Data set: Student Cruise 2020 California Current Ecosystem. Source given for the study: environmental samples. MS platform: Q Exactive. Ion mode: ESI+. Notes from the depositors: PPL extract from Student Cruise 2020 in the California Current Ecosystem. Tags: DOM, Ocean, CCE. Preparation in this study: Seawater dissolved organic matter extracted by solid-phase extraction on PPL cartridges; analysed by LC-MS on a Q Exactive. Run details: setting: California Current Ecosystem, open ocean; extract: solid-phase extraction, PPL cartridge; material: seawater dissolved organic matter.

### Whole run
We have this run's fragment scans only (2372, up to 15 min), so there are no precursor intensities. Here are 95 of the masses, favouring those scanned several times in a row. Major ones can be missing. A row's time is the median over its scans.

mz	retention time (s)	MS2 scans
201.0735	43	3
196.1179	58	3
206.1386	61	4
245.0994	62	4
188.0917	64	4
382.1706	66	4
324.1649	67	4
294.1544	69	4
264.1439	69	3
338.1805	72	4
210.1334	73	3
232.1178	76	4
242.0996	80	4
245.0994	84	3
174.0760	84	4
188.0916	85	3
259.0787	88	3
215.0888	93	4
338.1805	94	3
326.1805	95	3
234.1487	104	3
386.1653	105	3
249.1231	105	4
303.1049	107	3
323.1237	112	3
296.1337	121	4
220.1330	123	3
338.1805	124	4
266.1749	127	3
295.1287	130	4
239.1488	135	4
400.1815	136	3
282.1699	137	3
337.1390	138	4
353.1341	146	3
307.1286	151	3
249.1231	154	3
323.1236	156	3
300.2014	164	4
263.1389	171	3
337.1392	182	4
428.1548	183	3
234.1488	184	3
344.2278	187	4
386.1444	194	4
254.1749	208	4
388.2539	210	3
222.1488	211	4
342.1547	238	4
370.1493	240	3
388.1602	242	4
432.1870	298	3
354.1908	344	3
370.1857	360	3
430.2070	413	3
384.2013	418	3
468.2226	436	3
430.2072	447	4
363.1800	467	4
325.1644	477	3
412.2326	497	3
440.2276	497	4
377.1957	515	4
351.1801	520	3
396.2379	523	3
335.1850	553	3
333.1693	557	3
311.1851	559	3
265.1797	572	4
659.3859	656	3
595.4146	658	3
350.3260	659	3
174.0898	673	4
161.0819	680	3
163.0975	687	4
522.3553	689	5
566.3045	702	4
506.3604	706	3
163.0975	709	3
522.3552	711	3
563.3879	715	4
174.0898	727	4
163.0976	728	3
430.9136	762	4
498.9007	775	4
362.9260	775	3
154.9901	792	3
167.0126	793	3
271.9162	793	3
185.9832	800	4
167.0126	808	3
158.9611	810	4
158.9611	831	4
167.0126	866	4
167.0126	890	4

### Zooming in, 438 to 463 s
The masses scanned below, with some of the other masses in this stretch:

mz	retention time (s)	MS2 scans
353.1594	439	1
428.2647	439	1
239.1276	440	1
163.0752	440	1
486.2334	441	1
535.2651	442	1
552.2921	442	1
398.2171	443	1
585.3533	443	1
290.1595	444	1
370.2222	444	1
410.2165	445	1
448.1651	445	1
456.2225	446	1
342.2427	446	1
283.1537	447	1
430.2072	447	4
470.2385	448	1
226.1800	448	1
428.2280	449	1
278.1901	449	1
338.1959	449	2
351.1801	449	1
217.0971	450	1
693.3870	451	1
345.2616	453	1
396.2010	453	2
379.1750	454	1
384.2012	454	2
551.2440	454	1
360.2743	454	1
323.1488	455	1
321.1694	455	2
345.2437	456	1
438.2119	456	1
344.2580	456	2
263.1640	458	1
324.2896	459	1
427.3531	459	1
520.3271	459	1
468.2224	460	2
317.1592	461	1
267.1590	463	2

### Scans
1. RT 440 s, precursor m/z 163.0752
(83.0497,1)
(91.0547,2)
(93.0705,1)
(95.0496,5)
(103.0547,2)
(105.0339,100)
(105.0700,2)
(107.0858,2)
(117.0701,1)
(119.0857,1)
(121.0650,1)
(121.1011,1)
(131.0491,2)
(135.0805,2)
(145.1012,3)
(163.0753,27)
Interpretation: Ion formula C10H11O2+; adduct and structure open.

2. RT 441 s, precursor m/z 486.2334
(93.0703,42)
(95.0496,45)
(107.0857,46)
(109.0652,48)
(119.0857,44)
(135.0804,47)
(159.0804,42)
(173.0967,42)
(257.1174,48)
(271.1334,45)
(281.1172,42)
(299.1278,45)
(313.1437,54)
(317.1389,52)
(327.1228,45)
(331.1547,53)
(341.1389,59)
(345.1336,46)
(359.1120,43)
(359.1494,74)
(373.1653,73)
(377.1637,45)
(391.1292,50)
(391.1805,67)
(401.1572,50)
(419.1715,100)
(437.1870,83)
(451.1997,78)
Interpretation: Ion C23H36NO10+, likely [M+NH4]+ of C23H32O10; structure open.

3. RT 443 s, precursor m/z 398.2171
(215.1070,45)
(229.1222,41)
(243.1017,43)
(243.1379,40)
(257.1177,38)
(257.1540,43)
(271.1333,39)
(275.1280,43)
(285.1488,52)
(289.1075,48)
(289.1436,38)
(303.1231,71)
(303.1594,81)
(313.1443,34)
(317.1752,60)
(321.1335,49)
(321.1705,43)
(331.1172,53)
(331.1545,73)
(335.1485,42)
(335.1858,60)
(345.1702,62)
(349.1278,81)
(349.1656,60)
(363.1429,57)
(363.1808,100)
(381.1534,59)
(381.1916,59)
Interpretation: Ion C20H32NO7+, likely [M+NH4]+ of C20H28O7; structure open.

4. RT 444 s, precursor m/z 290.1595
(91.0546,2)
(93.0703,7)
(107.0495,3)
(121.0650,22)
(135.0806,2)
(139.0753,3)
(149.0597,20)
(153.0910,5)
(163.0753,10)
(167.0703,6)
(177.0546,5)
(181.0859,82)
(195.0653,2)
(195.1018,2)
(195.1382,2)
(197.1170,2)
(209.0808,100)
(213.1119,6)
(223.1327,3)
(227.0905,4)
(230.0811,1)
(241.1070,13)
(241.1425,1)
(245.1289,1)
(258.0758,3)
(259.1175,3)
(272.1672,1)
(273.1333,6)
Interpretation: Ion C13H24NO6+, likely [M+NH4]+ of C13H20O6; structure open.
Chance of each structure for C13H20O6 [M+NH4]+:
  trimethyl hept-4-ene-1,1,7-tricarboxylate, COC(=O)CCC=CCCC(C(=O)OC)C(=O)OC, p=0.11
  C=C(C(=O)OC)C(CCCCC(=O)OC)C(=O)OC (in silico), p=0.03
  not listed, p=0.86

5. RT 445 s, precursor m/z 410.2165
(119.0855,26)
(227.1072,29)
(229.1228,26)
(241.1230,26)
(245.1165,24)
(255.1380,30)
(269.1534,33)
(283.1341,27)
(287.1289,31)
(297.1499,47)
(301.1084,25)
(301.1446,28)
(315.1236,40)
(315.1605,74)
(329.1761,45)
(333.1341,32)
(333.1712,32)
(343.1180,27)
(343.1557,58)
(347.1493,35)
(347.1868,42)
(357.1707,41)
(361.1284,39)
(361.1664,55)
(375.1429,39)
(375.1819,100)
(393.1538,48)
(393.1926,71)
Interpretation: Ion C21H32NO7+, likely [M+NH4]+ of C21H28O7; structure open.

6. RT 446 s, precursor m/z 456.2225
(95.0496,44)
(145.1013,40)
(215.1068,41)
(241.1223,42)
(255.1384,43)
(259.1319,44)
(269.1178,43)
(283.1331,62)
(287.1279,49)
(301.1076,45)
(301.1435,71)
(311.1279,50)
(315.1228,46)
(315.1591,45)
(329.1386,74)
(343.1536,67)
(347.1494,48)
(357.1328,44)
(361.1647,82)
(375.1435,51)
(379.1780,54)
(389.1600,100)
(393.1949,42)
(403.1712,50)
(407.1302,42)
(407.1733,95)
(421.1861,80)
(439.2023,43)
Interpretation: Ion C22H34NO9+, likely [M+NH4]+ of C22H30O9; structure open.

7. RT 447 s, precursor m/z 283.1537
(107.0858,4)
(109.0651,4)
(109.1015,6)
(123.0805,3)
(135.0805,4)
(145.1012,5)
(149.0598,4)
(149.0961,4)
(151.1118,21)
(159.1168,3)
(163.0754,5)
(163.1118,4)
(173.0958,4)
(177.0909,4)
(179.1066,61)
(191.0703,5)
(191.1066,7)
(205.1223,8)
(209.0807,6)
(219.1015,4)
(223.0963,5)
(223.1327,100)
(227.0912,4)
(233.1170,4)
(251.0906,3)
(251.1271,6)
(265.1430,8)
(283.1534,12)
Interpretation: Ion C15H23O5+, likely [M+H]+ of C15H22O5; structure open.

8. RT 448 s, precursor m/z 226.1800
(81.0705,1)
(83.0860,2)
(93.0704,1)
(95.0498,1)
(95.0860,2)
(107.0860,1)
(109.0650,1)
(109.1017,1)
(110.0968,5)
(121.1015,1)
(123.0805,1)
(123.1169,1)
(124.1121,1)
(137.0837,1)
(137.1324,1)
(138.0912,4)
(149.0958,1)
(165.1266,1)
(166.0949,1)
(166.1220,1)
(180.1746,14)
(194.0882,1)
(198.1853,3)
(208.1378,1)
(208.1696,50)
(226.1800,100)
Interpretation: Ion C13H24NO2+, likely [M+H]+ of C13H23NO2; structure open.

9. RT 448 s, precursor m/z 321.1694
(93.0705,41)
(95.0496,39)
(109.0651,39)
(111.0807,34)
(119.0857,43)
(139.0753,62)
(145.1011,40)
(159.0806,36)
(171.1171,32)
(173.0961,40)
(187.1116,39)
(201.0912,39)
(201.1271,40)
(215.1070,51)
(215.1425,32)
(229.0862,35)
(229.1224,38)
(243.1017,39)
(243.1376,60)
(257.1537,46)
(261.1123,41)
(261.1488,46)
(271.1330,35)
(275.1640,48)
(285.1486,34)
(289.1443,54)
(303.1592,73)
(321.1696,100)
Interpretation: Ion formula C18H25O5+; adduct and structure open.

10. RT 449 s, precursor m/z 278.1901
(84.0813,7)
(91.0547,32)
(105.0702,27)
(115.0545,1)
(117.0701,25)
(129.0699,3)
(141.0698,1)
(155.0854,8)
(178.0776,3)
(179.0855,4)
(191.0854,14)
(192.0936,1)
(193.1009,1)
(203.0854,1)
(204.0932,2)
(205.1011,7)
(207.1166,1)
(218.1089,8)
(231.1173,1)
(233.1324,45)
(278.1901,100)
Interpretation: Amitriptyline, C20H23N, [M+H]+, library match (level 2). SMILES CN(C)CCC=C1c2ccccc2CCc2ccccc21

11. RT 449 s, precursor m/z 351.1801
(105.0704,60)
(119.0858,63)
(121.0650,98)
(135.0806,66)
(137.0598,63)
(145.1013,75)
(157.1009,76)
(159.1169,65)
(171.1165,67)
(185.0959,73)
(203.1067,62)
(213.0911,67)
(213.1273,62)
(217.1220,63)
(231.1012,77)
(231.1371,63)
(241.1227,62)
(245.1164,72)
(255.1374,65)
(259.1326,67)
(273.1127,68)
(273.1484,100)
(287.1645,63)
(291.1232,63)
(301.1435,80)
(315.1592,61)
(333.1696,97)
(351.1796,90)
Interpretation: Precursor loses H2O to 333.1696, 2 H2O to 315.1592, CH2O2 + H2O to 287.1645, C6H12O6 to 171.1165. Ion C19H27O6+, likely [M+H]+ of C19H26O6; structure open.

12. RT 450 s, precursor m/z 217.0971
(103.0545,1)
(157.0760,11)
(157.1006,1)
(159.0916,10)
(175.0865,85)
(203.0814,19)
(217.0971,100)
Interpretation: Ion C12H13N2O2+, likely [M+H]+ of C12H12N2O2; structure open.

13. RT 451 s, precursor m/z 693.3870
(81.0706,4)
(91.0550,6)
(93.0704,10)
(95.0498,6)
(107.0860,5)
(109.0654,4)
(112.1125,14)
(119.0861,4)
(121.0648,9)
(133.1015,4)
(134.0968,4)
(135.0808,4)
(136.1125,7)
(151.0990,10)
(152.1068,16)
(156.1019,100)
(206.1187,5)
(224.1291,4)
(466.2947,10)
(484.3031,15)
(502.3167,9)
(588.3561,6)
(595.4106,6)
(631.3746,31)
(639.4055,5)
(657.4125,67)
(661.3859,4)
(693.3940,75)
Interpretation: Precursor loses HCl to 657.4125. Low-mass fragments fit 136.1125 C9H14N+, 121.0648 C8H9O+, 112.1125 C7H14N+, 93.0704 C7H9+, 91.0550 C7H7+. No formula scored well. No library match.

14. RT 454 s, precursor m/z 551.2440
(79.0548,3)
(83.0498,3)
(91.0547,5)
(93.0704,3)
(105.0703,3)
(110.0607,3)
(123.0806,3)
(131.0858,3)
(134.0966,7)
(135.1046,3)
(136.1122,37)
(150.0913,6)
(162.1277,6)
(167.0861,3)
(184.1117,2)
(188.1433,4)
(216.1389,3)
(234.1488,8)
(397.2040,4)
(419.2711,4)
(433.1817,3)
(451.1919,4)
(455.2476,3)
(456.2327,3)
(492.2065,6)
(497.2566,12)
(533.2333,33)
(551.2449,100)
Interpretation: Low-mass fragments fit 162.1277 C11H16N+, 136.1122 C9H14N+, 134.0966 C9H12N+, 93.0704 C7H9+, 91.0547 C7H7+. Tentative formulas, best first: C29H41Cl2N2O4+, score 0.08. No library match.

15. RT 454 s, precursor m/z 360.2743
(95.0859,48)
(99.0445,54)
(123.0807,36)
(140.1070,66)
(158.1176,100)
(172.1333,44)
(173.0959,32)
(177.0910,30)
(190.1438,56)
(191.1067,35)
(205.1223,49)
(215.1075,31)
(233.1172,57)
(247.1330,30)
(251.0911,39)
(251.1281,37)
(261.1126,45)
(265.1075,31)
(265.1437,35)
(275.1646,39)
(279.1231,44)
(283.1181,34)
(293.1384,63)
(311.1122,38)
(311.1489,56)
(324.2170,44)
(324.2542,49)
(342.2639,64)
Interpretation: Precursor loses H2O to 342.2639, 2 H2O to 324.2542. Ion C19H38NO5+, likely [M+H]+ of C19H37NO5; structure open.

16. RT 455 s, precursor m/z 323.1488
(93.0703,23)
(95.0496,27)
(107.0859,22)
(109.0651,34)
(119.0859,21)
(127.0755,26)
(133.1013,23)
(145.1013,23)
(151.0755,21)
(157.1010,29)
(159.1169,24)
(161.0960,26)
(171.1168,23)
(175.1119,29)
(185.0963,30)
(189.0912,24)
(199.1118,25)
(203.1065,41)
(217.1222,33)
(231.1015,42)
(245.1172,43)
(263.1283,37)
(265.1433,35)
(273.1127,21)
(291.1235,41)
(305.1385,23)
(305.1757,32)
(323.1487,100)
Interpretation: Precursor loses H2O to 305.1385, CH4O to 291.1235, C2H4O2 to 263.1283, C6H10O5 to 161.0960. Ion C17H23O6+, likely [M+H]+ of C17H22O6; structure open.

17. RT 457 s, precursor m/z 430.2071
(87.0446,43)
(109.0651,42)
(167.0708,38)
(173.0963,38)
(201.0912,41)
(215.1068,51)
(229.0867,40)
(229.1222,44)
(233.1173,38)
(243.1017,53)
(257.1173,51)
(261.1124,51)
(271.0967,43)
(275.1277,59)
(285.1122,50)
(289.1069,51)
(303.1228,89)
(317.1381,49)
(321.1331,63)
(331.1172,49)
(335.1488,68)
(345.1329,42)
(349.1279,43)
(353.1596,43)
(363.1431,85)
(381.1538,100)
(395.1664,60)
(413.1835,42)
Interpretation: Ion C20H32NO9+, likely [M+NH4]+ of C20H28O9; structure open.

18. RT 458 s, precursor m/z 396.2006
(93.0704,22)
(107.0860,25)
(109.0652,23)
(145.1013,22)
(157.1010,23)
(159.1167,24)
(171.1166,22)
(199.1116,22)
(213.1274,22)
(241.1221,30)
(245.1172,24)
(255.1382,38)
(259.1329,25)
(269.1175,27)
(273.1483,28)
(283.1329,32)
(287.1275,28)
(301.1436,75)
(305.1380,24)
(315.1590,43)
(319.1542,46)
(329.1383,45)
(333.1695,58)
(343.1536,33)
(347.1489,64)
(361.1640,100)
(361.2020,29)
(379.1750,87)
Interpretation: Precursor loses NH3 to 379.1750, H2O + NH3 to 361.1640, C3H9NO2 to 305.1380. Ion C20H30NO7+, likely [M+NH4]+ of C20H26O7; structure open.

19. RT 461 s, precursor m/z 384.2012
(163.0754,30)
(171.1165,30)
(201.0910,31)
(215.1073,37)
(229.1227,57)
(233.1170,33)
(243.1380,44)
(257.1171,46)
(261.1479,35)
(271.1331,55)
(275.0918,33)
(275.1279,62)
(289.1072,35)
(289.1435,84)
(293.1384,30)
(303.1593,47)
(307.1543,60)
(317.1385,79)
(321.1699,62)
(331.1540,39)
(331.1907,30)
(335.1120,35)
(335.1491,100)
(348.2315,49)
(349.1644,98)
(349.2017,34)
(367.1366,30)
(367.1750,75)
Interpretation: Precursor loses NH3 to 367.1750, H2O + NH3 to 349.1644, C3H9NO2 to 293.1384. Tentative formulas, best first: C19H30NO7+, score 0.82. The first would be C19H26O7 as [M+NH4]+. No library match.

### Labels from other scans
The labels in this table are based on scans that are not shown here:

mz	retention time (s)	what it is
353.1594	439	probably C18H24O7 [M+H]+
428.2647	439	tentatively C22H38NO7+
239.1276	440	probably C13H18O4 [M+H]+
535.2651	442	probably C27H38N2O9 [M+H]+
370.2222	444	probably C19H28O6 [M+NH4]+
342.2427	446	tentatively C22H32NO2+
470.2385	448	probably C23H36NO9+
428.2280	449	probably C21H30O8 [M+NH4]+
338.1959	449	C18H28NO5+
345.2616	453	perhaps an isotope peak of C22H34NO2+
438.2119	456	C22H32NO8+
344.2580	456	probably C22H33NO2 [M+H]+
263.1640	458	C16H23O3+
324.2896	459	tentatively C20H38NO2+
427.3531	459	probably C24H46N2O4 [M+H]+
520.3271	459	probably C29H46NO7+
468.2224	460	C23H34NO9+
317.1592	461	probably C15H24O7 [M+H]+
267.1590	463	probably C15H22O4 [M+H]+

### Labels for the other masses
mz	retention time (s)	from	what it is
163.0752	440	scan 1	C10H11O2+
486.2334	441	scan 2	probably C23H32O10 [M+NH4]+
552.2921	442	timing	probably [M+NH4]+ of the molecule that gives 535.2651 (C27H38N2O9)
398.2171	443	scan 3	probably C20H28O7 [M+NH4]+
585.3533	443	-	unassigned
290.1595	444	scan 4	probably C13H20O6 [M+NH4]+
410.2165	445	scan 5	probably C21H28O7 [M+NH4]+
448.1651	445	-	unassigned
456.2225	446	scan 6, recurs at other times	probably C22H30O9 [M+NH4]+ (perhaps background, or a peak's tail)
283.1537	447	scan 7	probably C15H22O5 [M+H]+
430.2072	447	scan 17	probably C20H28O9 [M+NH4]+
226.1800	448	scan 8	probably C13H23NO2 [M+H]+
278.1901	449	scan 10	putatively Amitriptyline, C20H23N [M+H]+
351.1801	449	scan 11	probably C19H26O6 [M+H]+
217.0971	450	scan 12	probably C12H12N2O2 [M+H]+
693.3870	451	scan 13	unassigned
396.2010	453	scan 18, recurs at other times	probably C20H26O7 [M+NH4]+ (perhaps background, or a peak's tail)
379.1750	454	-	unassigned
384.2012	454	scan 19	unassigned
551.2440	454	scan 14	unassigned
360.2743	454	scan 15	probably C19H37NO5 [M+H]+
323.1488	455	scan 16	probably C17H22O6 [M+H]+
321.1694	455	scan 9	C18H25O5+
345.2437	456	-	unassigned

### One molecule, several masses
- At 442 s, 2 masses probably come from one molecule, C27H38N2O9: 535.2651 [M+H]+ and 552.2921 [M+NH4]+.